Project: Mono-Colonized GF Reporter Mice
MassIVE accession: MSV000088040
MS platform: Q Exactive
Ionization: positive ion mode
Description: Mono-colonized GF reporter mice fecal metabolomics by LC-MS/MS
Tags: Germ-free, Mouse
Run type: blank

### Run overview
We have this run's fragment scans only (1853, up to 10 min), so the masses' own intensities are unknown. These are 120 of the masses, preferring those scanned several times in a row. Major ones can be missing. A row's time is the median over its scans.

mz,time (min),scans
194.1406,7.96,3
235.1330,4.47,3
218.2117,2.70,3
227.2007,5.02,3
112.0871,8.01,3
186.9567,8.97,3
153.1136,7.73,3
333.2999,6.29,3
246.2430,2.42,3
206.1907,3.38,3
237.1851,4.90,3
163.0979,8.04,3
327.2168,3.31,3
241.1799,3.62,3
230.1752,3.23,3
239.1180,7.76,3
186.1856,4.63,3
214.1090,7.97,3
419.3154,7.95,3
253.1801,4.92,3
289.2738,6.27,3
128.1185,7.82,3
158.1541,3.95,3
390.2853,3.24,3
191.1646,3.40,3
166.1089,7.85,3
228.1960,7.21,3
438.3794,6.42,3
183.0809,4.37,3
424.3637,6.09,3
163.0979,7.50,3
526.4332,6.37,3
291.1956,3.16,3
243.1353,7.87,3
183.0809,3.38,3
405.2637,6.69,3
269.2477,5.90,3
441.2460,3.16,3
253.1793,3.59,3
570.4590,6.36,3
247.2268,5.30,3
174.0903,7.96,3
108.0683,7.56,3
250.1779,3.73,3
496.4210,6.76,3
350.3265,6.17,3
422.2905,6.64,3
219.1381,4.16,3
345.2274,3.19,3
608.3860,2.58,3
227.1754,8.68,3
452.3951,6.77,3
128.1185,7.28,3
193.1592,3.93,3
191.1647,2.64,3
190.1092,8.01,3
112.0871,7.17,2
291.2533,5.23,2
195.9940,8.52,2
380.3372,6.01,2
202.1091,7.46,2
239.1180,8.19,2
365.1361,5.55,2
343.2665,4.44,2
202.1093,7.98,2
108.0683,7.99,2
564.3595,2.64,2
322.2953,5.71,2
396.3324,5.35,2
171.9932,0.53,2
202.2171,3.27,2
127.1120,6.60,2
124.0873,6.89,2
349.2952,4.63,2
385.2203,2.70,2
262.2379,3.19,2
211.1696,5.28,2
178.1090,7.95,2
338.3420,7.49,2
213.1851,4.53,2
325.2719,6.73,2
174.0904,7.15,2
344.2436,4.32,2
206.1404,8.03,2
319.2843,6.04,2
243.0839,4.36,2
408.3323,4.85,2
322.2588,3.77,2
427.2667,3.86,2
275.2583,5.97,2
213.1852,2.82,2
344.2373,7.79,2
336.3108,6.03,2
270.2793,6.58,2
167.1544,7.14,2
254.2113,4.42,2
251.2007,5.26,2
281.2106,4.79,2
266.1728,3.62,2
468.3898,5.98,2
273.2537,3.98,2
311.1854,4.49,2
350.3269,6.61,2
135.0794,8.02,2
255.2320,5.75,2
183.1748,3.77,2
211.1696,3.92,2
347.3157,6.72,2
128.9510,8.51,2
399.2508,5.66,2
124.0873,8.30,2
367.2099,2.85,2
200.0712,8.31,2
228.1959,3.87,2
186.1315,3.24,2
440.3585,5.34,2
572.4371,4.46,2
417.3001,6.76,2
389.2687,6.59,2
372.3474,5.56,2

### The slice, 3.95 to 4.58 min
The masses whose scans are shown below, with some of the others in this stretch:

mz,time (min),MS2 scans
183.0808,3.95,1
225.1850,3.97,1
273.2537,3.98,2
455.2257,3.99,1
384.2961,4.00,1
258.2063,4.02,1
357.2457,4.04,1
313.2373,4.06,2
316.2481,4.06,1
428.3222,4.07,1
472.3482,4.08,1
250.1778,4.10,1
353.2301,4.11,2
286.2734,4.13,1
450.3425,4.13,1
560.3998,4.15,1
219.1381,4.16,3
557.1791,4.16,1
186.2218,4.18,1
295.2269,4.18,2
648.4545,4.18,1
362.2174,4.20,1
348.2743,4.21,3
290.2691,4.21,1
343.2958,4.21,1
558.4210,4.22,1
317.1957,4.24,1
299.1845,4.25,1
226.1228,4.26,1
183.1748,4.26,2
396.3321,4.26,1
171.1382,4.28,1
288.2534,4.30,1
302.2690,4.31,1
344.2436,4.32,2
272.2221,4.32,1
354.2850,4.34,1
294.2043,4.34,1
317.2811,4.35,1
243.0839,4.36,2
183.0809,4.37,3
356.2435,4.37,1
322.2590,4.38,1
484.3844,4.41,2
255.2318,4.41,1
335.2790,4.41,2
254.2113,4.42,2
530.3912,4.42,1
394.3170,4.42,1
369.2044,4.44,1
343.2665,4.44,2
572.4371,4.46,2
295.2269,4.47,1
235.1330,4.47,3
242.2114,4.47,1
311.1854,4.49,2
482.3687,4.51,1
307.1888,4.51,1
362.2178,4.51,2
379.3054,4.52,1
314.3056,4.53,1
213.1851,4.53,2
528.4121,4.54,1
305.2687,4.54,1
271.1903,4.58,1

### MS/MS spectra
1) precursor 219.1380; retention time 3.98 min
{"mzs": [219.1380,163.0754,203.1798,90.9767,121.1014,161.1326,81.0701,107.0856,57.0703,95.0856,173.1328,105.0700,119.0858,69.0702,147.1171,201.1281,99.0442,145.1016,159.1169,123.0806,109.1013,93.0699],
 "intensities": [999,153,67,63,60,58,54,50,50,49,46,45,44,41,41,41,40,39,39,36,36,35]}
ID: The ion is C14H19O2+. Estimated probability 0.99.
Peak formulas, by exact mass: 219.1380 C14H19O2+ (precursor) | 201.1281 C14H17O+ | 173.1328 C13H17+ | 163.0754 C10H11O2+ | 161.1326 C12H17+ | 159.1169 C12H15+ | 147.1171 C11H15+ | 145.1016 C11H13+ | 123.0806 C8H11O+ | 119.0858 C9H11+ | 109.1013 C8H13+ | 107.0856 C8H11+ | 105.0700 C8H9+ | 99.0442 C5H7O2+ | 95.0856 C7H11+ | 93.0699 C7H9+ | 81.0701 C6H9+ | 69.0702 C5H9+ | 57.0703 C4H9+

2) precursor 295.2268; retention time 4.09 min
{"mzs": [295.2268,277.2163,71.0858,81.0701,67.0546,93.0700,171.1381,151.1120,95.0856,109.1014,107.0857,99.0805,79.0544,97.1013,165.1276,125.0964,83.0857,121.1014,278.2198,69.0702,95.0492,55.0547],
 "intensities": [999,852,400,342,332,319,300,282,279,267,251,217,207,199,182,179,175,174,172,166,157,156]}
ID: The ion is C18H31O3+. Estimated probability 1.00.
Peak formulas, by exact mass: 295.2268 C18H31O3+ (precursor) | 277.2163 C18H29O2+ | 171.1381 C10H19O2+ | 165.1276 C11H17O+ | 151.1120 C10H15O+ | 125.0964 C8H13O+ | 109.1014 C8H13+ | 107.0857 C8H11+ | 99.0805 C6H11O+ | 97.1013 C7H13+ | 95.0856 C7H11+ | 95.0492 C6H7O+ | 93.0700 C7H9+ | 83.0857 C6H11+ | 81.0701 C6H9+ | 79.0544 C6H7+ | 71.0858 C5H11+ | 69.0702 C5H9+ | 67.0546 C5H7+ | 55.0547 C4H7+

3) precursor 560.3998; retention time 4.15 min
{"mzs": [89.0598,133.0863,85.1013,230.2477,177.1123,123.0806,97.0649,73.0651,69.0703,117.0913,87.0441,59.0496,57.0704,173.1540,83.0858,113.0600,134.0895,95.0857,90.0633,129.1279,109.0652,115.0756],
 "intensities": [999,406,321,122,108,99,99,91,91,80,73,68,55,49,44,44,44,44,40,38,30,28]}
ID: Ion C26H58NO11+, likely [M+NH4]+ of C26H54O11; structure open. Estimated probability 0.94.
Ranked candidates for C26H54O11 [M+NH4]+: CCCCCCOCCOCCOCCOCCOCCOCCOCCOCCOCCOCCO, p=52% | CCC(C)CCOCCOCCOCCOCCOCCOCCOCCOCCOCCOCCO (in silico), p=3% | something else, p=45%
Peak formulas, by exact mass: 230.2477 C14H32NO+ | 177.1123 C8H17O4+ | 173.1540 C10H21O2+ | 133.0863 C6H13O3+ | 123.0806 C8H11O+ | 117.0913 C6H13O2+ | 113.0600 C6H9O2+ | 97.0649 C6H9O+ | 95.0857 C7H11+ | 89.0598 C4H9O2+ | 87.0441 C4H7O2+ | 85.1013 C6H13+ | 83.0858 C6H11+ | 73.0651 C4H9O+ | 69.0703 C5H9+ | 59.0496 C3H7O+ | 57.0704 C4H9+

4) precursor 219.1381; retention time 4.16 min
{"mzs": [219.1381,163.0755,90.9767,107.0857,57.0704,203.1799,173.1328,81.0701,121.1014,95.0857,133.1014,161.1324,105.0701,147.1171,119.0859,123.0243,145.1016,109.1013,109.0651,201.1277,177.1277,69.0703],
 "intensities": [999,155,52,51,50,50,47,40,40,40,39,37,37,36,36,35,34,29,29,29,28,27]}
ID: The ion is C14H19O2+. Estimated probability 0.98.
Peak formulas, by exact mass: 219.1381 C14H19O2+ (precursor) | 201.1277 C14H17O+ | 177.1277 C12H17O+ | 173.1328 C13H17+ | 163.0755 C10H11O2+ | 161.1324 C12H17+ | 147.1171 C11H15+ | 145.1016 C11H13+ | 133.1014 C10H13+ | 119.0859 C9H11+ | 109.1013 C8H13+ | 109.0651 C7H9O+ | 107.0857 C8H11+ | 105.0701 C8H9+ | 95.0857 C7H11+ | 81.0701 C6H9+ | 69.0703 C5H9+ | 57.0704 C4H9+

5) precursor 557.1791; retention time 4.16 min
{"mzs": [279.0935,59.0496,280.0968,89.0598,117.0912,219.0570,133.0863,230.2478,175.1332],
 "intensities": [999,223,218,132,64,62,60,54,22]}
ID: The ion is C36H31O2P2+.

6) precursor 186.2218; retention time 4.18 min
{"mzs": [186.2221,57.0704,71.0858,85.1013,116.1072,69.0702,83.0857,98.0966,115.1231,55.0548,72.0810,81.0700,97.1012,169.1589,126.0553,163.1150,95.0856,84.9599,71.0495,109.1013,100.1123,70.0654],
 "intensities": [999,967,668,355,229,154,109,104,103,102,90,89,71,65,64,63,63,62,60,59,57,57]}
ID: The ion is C12H28N+. Estimated probability 1.00. Likely class: Organonitrogen compounds.
Peak formulas, by exact mass: 186.2221 C12H28N+ (precursor) | 100.1123 C6H14N+ | 97.1012 C7H13+ | 85.1013 C6H13+ | 83.0857 C6H11+ | 72.0810 C4H10N+ | 71.0858 C5H11+ | 69.0702 C5H9+ | 57.0704 C4H9+ | 55.0548 C4H7+

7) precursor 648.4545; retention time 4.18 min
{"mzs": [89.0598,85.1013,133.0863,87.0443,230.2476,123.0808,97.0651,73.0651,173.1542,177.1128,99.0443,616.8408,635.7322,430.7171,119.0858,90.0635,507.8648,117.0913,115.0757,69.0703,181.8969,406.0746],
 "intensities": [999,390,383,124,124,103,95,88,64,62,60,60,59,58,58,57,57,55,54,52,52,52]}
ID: Ion C30H66NO13+, likely [M+NH4]+ of C30H62O13; structure open. Estimated probability 0.92. Likely class: Organooxygen compounds.
Ranked candidates for C30H62O13 [M+NH4]+: CCCCCCOCCOCCOCCOCCOCCOCCOCCOCCOCCOCCOCCOCCO, p=53% | CCC(C)CCOCCOCCOCCOCCOCCOCCOCCOCCOCCOCCOCCOCCO (in silico), p=3% | something else, p=44%
Peak formulas, by exact mass: 230.2476 C14H32NO+ | 177.1128 C8H17O4+ | 173.1542 C10H21O2+ | 133.0863 C6H13O3+ | 123.0808 C8H11O+ | 119.0858 C9H11+ | 117.0913 C6H13O2+ | 115.0757 C6H11O2+ | 99.0443 C5H7O2+ | 97.0651 C6H9O+ | 89.0598 C4H9O2+ | 87.0443 C4H7O2+ | 85.1013 C6H13+ | 73.0651 C4H9O+ | 69.0703 C5H9+

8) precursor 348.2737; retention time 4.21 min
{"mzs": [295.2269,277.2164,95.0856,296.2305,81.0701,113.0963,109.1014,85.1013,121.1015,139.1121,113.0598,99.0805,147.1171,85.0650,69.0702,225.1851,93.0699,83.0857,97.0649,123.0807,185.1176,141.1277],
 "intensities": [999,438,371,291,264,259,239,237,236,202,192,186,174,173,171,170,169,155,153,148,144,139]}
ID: A weak lead: FA 18:1;O3, C18H34O5, [M+NH4]+. Estimated probability 0.55.
Peak formulas, by exact mass: 295.2269 C18H31O3+ | 277.2164 C18H29O2+ | 185.1176 C10H17O3+ | 147.1171 C11H15+ | 141.1277 C9H17O+ | 139.1121 C9H15O+ | 123.0807 C8H11O+ | 113.0963 C7H13O+ | 113.0598 C6H9O2+ | 109.1014 C8H13+ | 99.0805 C6H11O+ | 97.0649 C6H9O+ | 95.0856 C7H11+ | 93.0699 C7H9+ | 85.1013 C6H13+ | 85.0650 C5H9O+ | 83.0857 C6H11+ | 81.0701 C6H9+ | 69.0702 C5H9+

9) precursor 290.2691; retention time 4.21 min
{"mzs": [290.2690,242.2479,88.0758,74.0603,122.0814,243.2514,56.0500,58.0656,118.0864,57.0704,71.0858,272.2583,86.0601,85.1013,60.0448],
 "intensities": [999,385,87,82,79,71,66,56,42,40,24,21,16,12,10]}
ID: The ion is C16H36NO3+. Estimated probability 0.99. Likely class: Organonitrogen compounds.
Peak formulas, by exact mass: 290.2690 C16H36NO3+ (precursor) | 272.2583 C16H34NO2+ | 242.2479 C15H32NO+ | 122.0814 C4H12NO3+ | 118.0864 C5H12NO2+ | 88.0758 C4H10NO+ | 86.0601 C4H8NO+ | 74.0603 C3H8NO+ | 71.0858 C5H11+ | 58.0656 C3H8N+ | 57.0704 C4H9+ | 56.0500 C3H6N+

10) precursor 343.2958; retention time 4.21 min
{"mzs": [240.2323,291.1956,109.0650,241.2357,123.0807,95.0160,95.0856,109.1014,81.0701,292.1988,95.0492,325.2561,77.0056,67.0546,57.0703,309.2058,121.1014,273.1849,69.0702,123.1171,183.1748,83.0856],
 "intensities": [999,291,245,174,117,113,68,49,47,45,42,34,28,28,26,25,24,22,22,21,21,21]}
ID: The ion is C19H39N2O3+. Estimated probability 1.00. Likely class: Carboxylic acids and derivatives.
Peak formulas, by exact mass: 240.2323 C15H30NO+ | 123.0807 C8H11O+ | 109.1014 C8H13+ | 109.0650 C7H9O+ | 95.0856 C7H11+ | 95.0492 C6H7O+ | 81.0701 C6H9+

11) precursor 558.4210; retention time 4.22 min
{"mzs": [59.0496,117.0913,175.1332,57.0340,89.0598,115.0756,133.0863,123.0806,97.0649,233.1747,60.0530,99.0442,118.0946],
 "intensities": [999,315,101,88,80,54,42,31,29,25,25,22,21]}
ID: C27H56O10, seen as [M+NH4]+; assigned to PPG (9), CC(O)COC(C)COC(C)COC(C)COC(C)COC(C)COC(C)COC(C)COC(C)CO. Estimated probability 0.95. Likely class: Organooxygen compounds.
Ranked candidates for C27H56O10 [M+NH4]+: PPG (9), CC(O)COC(C)COC(C)COC(C)COC(C)COC(C)COC(C)COC(C)COC(C)CO, p=95% | something else, p=5%
Peak formulas, by exact mass: 175.1332 C9H19O3+ | 133.0863 C6H13O3+ | 117.0913 C6H13O2+ | 115.0756 C6H11O2+ | 89.0598 C4H9O2+ (piece *COC(C)CO) | 59.0496 C3H7O+ | 57.0340 C3H5O+

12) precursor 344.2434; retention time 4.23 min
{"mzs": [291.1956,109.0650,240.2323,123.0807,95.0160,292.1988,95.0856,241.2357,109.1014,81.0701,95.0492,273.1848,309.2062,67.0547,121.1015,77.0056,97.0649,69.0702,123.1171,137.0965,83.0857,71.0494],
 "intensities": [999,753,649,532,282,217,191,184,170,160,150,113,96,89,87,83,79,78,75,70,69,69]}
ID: The ion is C18H34NO5+. Estimated probability 0.94.
Peak formulas, by exact mass: 309.2062 C18H29O4+ | 291.1956 C18H27O3+ | 273.1848 C18H25O2+ | 240.2323 C15H30NO+ | 137.0965 C9H13O+ | 123.1171 C9H15+ | 123.0807 C8H11O+ | 109.1014 C8H13+ | 109.0650 C7H9O+ | 97.0649 C6H9O+ | 95.0856 C7H11+ | 95.0492 C6H7O+ | 83.0857 C6H11+ | 81.0701 C6H9+ | 71.0494 C4H7O+ | 69.0702 C5H9+ | 67.0547 C5H7+

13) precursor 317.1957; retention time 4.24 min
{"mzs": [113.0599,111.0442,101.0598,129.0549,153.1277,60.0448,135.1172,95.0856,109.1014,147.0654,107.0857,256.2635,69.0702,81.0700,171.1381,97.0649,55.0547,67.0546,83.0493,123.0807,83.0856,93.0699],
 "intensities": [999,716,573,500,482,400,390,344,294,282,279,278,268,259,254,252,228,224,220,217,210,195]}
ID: Ion C16H29O6+, likely [M+H]+ of C16H28O6; structure open. Estimated probability 0.88.
Peak formulas, by exact mass: 171.1381 C10H19O2+ | 153.1277 C10H17O+ | 147.0654 C6H11O4+ | 135.1172 C10H15+ | 129.0549 C6H9O3+ | 123.0807 C8H11O+ | 113.0599 C6H9O2+ | 111.0442 C6H7O2+ | 109.1014 C8H13+ | 107.0857 C8H11+ | 101.0598 C5H9O2+ | 97.0649 C6H9O+ | 95.0856 C7H11+ | 93.0699 C7H9+ | 83.0856 C6H11+ | 83.0493 C5H7O+ | 81.0700 C6H9+ | 69.0702 C5H9+ | 67.0546 C5H7+ | 55.0547 C4H7+

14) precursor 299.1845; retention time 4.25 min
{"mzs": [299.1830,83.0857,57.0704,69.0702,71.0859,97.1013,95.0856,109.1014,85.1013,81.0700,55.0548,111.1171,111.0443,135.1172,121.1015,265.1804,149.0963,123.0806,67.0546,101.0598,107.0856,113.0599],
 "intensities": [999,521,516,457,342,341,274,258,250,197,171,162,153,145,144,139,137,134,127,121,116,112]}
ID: Fragments with one fitting formula: 149.0963 C10H13O+, 135.1172 C10H15+, 123.0806 C8H11O+, 113.0599 C6H9O2+, 111.1171 C8H15+, 111.0443 C6H7O2+, 109.1014 C8H13+, 107.0856 C8H11+, 101.0598 C5H9O2+, 97.1013 C7H13+, 95.0856 C7H11+, 85.1013 C6H13+, 83.0857 C6H11+, 81.0700 C6H9+, 71.0859 C5H11+, 69.0702 C5H9+, 67.0546 C5H7+, 57.0704 C4H9+, 55.0548 C4H7+. Formula: undetermined. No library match.

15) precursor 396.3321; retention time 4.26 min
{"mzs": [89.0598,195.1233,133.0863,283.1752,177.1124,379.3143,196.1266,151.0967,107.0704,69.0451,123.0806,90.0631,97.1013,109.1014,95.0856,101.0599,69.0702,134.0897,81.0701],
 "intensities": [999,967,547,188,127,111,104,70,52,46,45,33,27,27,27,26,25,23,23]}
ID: Ion C20H46NO6+, likely [M+NH4]+ of C20H42O6; structure open. Estimated probability 0.91.
Ranked candidates for C20H42O6 [M+NH4]+: OCCCCCCCCCCCCOCCOCCOCCOCCO, p=11% | CCCCCCCCCCCC(O)OCCOCCOCCOCCO (in silico), p=3% | something else, p=86%
Peak formulas, by exact mass: 195.1233 C8H19O5+ | 177.1124 C8H17O4+ | 151.0967 C6H15O4+ | 133.0863 C6H13O3+ | 123.0806 C8H11O+ | 107.0704 C4H11O3+ | 89.0598 C4H9O2+

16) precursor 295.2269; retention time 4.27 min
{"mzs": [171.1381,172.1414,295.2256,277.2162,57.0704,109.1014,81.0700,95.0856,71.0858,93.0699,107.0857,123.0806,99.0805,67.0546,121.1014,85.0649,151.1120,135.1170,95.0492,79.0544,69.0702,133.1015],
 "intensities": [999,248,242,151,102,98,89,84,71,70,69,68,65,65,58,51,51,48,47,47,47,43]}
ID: Elutes with scan 8, and together they fit one molecule, C18H34O5, as [M+NH4]+ there and [M+H-2H2O]+ here. That would make the ion C18H31O3+.
Peak formulas, by exact mass: 295.2256 C18H31O3+ (precursor) | 277.2162 C18H29O2+ | 171.1381 C10H19O2+ | 151.1120 C10H15O+ | 135.1170 C10H15+ | 133.1015 C10H13+ | 123.0806 C8H11O+ | 109.1014 C8H13+ | 107.0857 C8H11+ | 99.0805 C6H11O+ | 95.0856 C7H11+ | 95.0492 C6H7O+ | 93.0699 C7H9+ | 85.0649 C5H9O+ | 81.0700 C6H9+ | 79.0544 C6H7+ | 71.0858 C5H11+ | 69.0702 C5H9+ | 67.0546 C5H7+ | 57.0704 C4H9+

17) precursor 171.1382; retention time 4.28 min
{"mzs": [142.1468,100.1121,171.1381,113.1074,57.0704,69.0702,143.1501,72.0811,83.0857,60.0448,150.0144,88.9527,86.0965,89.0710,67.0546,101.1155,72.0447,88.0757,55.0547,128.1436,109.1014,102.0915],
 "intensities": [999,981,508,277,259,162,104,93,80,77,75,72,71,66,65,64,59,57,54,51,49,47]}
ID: Best ion formula, uncertain: C10H19O2+. This spectrum alone may not be enough to confirm it. Much of the strong signal is not assigned to this ion.

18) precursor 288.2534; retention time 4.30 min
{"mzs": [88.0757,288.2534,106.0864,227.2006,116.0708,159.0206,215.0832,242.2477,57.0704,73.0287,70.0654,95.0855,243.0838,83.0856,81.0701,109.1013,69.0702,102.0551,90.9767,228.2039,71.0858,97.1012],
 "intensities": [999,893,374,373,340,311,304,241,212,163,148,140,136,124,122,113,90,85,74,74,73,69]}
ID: Neutral losses: CH2O2 to 242.2477. Formula candidates: C16H34NO3+, score 0.89. The first would be C16H33NO3 as [M+H]+. If C16H34NO3+: fragment formulas: 242.2477 C15H32NO+, 227.2006 C14H27O2+, 116.0708 C5H10NO2+, 109.1013 C8H13+, 106.0864 C4H12NO2+, 102.0551 C4H8NO2+, 97.1012 C7H13+, 95.0855 C7H11+, 88.0757 C4H10NO+, 83.0856 C6H11+, 81.0701 C6H9+, 73.0287 C3H5O2+, 71.0858 C5H11+, 70.0654 C4H8N+, 69.0702 C5H9+, 57.0704 C4H9+. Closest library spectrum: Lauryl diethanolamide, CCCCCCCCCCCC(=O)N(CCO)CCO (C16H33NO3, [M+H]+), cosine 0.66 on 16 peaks; too weak to name it. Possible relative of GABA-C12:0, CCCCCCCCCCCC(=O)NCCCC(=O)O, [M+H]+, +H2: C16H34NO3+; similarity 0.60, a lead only.

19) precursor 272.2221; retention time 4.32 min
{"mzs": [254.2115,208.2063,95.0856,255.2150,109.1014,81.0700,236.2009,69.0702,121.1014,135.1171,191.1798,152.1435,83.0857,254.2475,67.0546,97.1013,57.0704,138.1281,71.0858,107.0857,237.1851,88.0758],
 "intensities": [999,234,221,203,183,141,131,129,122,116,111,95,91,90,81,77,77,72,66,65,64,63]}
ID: Ion C15H30NO3+, likely [M+H]+ of C15H29NO3; structure open. Estimated probability 0.95.
Ranked candidates for C15H29NO3 [M+H]+: 15-amino-15-oxopentadecanoic acid, NC(=O)CCCCCCCCCCCCCC(=O)O (in silico), p=16% | something else, p=84%
Peak formulas, by exact mass: 254.2115 C15H28NO2+ | 237.1851 C15H25O2+ | 236.2009 C15H26NO+ | 208.2063 C14H26N+ | 191.1798 C14H23+ | 152.1435 C10H18N+ | 138.1281 C9H16N+ | 135.1171 C10H15+ | 109.1014 C8H13+ | 107.0857 C8H11+ | 97.1013 C7H13+ | 95.0856 C7H11+ | 88.0758 C4H10NO+ | 83.0857 C6H11+ | 81.0700 C6H9+ | 71.0858 C5H11+ | 69.0702 C5H9+ | 67.0546 C5H7+ | 57.0704 C4H9+

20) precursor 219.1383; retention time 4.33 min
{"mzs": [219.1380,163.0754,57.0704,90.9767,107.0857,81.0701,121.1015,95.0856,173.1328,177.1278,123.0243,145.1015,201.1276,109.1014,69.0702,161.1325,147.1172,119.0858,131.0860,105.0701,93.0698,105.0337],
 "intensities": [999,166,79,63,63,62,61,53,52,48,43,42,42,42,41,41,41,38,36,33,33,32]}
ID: The ion is C14H19O2+. Estimated probability 0.98.
Peak formulas, by exact mass: 219.1380 C14H19O2+ (precursor) | 201.1276 C14H17O+ | 177.1278 C12H17O+ | 173.1328 C13H17+ | 163.0754 C10H11O2+ | 161.1325 C12H17+ | 147.1172 C11H15+ | 145.1015 C11H13+ | 131.0860 C10H11+ | 119.0858 C9H11+ | 109.1014 C8H13+ | 107.0857 C8H11+ | 105.0701 C8H9+ | 105.0337 C7H5O+ | 95.0856 C7H11+ | 93.0698 C7H9+ | 81.0701 C6H9+ | 69.0702 C5H9+ | 57.0704 C4H9+

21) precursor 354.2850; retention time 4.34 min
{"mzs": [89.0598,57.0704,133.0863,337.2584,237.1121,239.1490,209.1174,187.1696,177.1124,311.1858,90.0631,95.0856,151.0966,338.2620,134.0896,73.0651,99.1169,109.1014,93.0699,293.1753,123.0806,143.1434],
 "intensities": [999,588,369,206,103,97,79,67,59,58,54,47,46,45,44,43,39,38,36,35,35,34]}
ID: Ion C17H40NO6+, likely [M+NH4]+ of C17H36O6; structure open. Estimated probability 0.98. Likely class: Organooxygen compounds.
Ranked candidates for C17H36O6 [M+NH4]+: 2-[2-[2-[2-(2-heptoxyethoxy)ethoxy]ethoxy]ethoxy]ethanol, CCCCCCCOCCOCCOCCOCCOCCO, p=17% | CCC(C)CCCOCCOCCOCCOCCOCCO, p=6% | CC(C)CCCCOCCOCCOCCOCCOCCO, p=5% | something else, p=72%
Peak formulas, by exact mass: 337.2584 C17H37O6+ | 239.1490 C10H23O6+ | 187.1696 C11H23O2+ | 177.1124 C8H17O4+ | 151.0966 C6H15O4+ | 133.0863 C6H13O3+ | 95.0856 C7H11+ | 89.0598 C4H9O2+ | 73.0651 C4H9O+ | 57.0704 C4H9+

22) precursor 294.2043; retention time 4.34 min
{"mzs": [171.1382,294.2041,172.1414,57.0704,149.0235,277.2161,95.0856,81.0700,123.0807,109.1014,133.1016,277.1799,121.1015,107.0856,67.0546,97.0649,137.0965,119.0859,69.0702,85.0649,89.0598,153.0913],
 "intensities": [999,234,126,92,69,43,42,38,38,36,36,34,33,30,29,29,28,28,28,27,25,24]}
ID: Elutes with scan 19, and the two masses fit one molecule, C15H29NO3, as [M+H]+ there and [M+Na]+ here. The ion is then C15H29NNaO3+.
Peak formulas, by exact mass: 294.2041 C15H29NNaO3+ (precursor) | 171.1382 C10H19O2+ | 95.0856 C7H11+ | 57.0704 C4H9+

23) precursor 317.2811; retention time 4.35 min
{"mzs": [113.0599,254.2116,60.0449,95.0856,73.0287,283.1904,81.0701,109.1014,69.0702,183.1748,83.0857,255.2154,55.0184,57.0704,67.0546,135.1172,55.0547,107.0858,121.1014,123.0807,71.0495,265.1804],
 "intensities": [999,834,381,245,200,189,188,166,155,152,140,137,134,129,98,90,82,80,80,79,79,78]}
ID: Fragments with one fitting formula: 113.0599 C6H9O2+, 109.1014 C8H13+, 107.0858 C8H11+, 95.0856 C7H11+, 83.0857 C6H11+, 81.0701 C6H9+, 73.0287 C3H5O2+, 71.0495 C4H7O+, 69.0702 C5H9+, 67.0546 C5H7+, 60.0449 C2H6NO+, 57.0704 C4H9+, 55.0547 C4H7+, 55.0184 C3H3O+. Formula candidates: C17H37N2O3+, score 0.10. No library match.

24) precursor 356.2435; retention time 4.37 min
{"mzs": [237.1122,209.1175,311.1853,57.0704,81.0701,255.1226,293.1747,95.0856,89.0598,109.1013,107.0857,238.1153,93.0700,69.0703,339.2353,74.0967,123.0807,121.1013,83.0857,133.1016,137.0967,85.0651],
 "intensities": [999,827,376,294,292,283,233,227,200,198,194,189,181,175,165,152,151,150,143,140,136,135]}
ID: Best ion formula, uncertain: C19H34NO5+. Estimated probability 0.60.
Peak formulas, by exact mass: 311.1853 C17H27O5+ | 293.1747 C17H25O4+ | 255.1226 C13H19O5+ | 209.1175 C12H17O3+ | 137.0967 C9H13O+ | 133.1016 C10H13+ | 123.0807 C8H11O+ | 109.1013 C8H13+ | 107.0857 C8H11+ | 95.0856 C7H11+ | 93.0700 C7H9+ | 85.0651 C5H9O+ | 83.0857 C6H11+ | 81.0701 C6H9+ | 74.0967 C4H12N+ | 69.0703 C5H9+ | 57.0704 C4H9+

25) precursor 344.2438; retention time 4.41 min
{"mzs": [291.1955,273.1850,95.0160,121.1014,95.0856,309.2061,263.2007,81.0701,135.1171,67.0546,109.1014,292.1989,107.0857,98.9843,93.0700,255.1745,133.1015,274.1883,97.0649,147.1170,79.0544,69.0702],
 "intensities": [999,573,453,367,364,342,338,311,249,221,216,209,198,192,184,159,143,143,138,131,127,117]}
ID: Ion C18H34NO5+, likely [M+NH4]+ of C18H30O5; structure open. Estimated probability 0.96.
Peak formulas, by exact mass: 309.2061 C18H29O4+ | 291.1955 C18H27O3+ | 273.1850 C18H25O2+ | 263.2007 C17H27O2+ | 255.1745 C18H23O+ | 147.1170 C11H15+ | 135.1171 C10H15+ | 133.1015 C10H13+ | 109.1014 C8H13+ | 107.0857 C8H11+ | 97.0649 C6H9O+ | 95.0856 C7H11+ | 93.0700 C7H9+ | 81.0701 C6H9+ | 79.0544 C6H7+ | 69.0702 C5H9+ | 67.0546 C5H7+

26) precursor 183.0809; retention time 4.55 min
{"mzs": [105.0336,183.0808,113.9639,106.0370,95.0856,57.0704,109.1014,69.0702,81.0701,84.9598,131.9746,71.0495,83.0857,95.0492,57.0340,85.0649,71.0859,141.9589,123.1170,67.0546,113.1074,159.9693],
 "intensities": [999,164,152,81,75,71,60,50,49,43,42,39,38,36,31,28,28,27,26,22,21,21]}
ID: C13H10O, seen as [M+H]+; assigned to Benzophenone, O=C(c1ccccc1)c1ccccc1. Estimated probability 0.91. Likely class: Benzene and substituted derivatives.
Ranked candidates for C13H10O [M+H]+: Benzophenone, O=C(c1ccccc1)c1ccccc1, p=91% | something else, p=9%
Peak formulas, by exact mass: 183.0808 C13H11O+ (precursor) | 105.0336 C7H5O+ benzoyl

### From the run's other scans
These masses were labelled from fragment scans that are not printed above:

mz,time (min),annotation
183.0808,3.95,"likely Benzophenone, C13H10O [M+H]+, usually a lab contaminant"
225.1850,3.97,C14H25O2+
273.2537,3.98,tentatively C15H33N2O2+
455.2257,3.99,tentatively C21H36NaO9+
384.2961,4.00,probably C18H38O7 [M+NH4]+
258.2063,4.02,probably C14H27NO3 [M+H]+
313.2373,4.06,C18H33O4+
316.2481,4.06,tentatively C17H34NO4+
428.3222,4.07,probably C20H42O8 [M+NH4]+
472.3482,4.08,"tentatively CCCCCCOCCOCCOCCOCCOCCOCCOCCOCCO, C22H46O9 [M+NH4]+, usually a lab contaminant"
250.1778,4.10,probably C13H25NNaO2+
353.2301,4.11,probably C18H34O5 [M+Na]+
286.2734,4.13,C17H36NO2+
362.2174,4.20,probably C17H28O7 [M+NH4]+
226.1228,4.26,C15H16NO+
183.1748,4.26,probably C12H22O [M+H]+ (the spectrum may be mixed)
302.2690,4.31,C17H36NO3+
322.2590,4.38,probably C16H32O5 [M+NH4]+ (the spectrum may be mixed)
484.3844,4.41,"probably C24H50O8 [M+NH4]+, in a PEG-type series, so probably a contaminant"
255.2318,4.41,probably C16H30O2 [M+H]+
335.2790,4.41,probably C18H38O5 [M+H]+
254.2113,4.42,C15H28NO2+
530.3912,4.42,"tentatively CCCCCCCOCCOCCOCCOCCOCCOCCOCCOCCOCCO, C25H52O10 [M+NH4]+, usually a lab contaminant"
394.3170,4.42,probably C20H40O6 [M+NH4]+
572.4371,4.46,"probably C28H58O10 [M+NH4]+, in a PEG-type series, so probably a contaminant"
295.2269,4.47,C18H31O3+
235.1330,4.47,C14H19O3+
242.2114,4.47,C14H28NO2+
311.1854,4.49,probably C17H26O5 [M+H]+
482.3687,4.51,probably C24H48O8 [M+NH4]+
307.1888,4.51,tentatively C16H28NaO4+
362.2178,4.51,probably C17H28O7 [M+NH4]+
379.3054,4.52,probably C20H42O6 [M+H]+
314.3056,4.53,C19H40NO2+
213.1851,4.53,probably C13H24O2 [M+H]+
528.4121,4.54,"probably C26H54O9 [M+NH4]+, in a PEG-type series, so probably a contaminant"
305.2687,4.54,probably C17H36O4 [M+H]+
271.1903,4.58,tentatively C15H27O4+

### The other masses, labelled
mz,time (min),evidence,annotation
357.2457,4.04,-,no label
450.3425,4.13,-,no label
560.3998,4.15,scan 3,probably C26H54O11 [M+NH4]+
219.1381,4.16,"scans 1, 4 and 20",C14H19O2+
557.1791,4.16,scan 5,probably C36H31O2P2+
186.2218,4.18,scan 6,C12H28N+
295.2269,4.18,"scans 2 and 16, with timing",probably [M+H-2H2O]+ of the molecule that gives 348.2743 (tentatively FA 18:1;O3)
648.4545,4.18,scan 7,probably C30H62O13 [M+NH4]+
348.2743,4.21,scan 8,"tentatively FA 18:1;O3, C18H34O5 [M+NH4]+"
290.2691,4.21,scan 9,C16H36NO3+
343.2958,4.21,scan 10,C19H39N2O3+
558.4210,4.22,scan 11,"PPG (9), C27H56O10 [M+NH4]+, usually a lab contaminant"
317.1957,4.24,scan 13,probably C16H28O6 [M+H]+
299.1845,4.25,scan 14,no label
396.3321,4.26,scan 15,"probably C20H42O6 [M+NH4]+, in a PEG-type series, so probably a contaminant"
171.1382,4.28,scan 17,tentatively C10H19O2+ (the spectrum may be mixed)
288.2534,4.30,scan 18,no label
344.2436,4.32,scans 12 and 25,probably C18H30O5 [M+NH4]+
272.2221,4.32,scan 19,probably C15H29NO3 [M+H]+
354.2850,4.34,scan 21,probably C17H36O6 [M+NH4]+
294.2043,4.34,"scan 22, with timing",probably [M+Na]+ of the molecule that gives 272.2221 (C15H29NO3)
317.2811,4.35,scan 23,no label
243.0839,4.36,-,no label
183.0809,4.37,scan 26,"Benzophenone, C13H10O [M+H]+, usually a lab contaminant"
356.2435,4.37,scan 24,tentatively C19H34NO5+
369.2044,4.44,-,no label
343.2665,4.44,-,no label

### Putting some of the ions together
- At 4.21 min, 2 masses probably come from one molecule, tentatively FA 18:1;O3 (C18H34O5): 348.2743 [M+NH4]+ and 295.2269 [M+H-2H2O]+.
- At 4.32 min, 2 masses probably come from one molecule, C15H29NO3: 272.2221 [M+H]+ and 294.2043 [M+Na]+.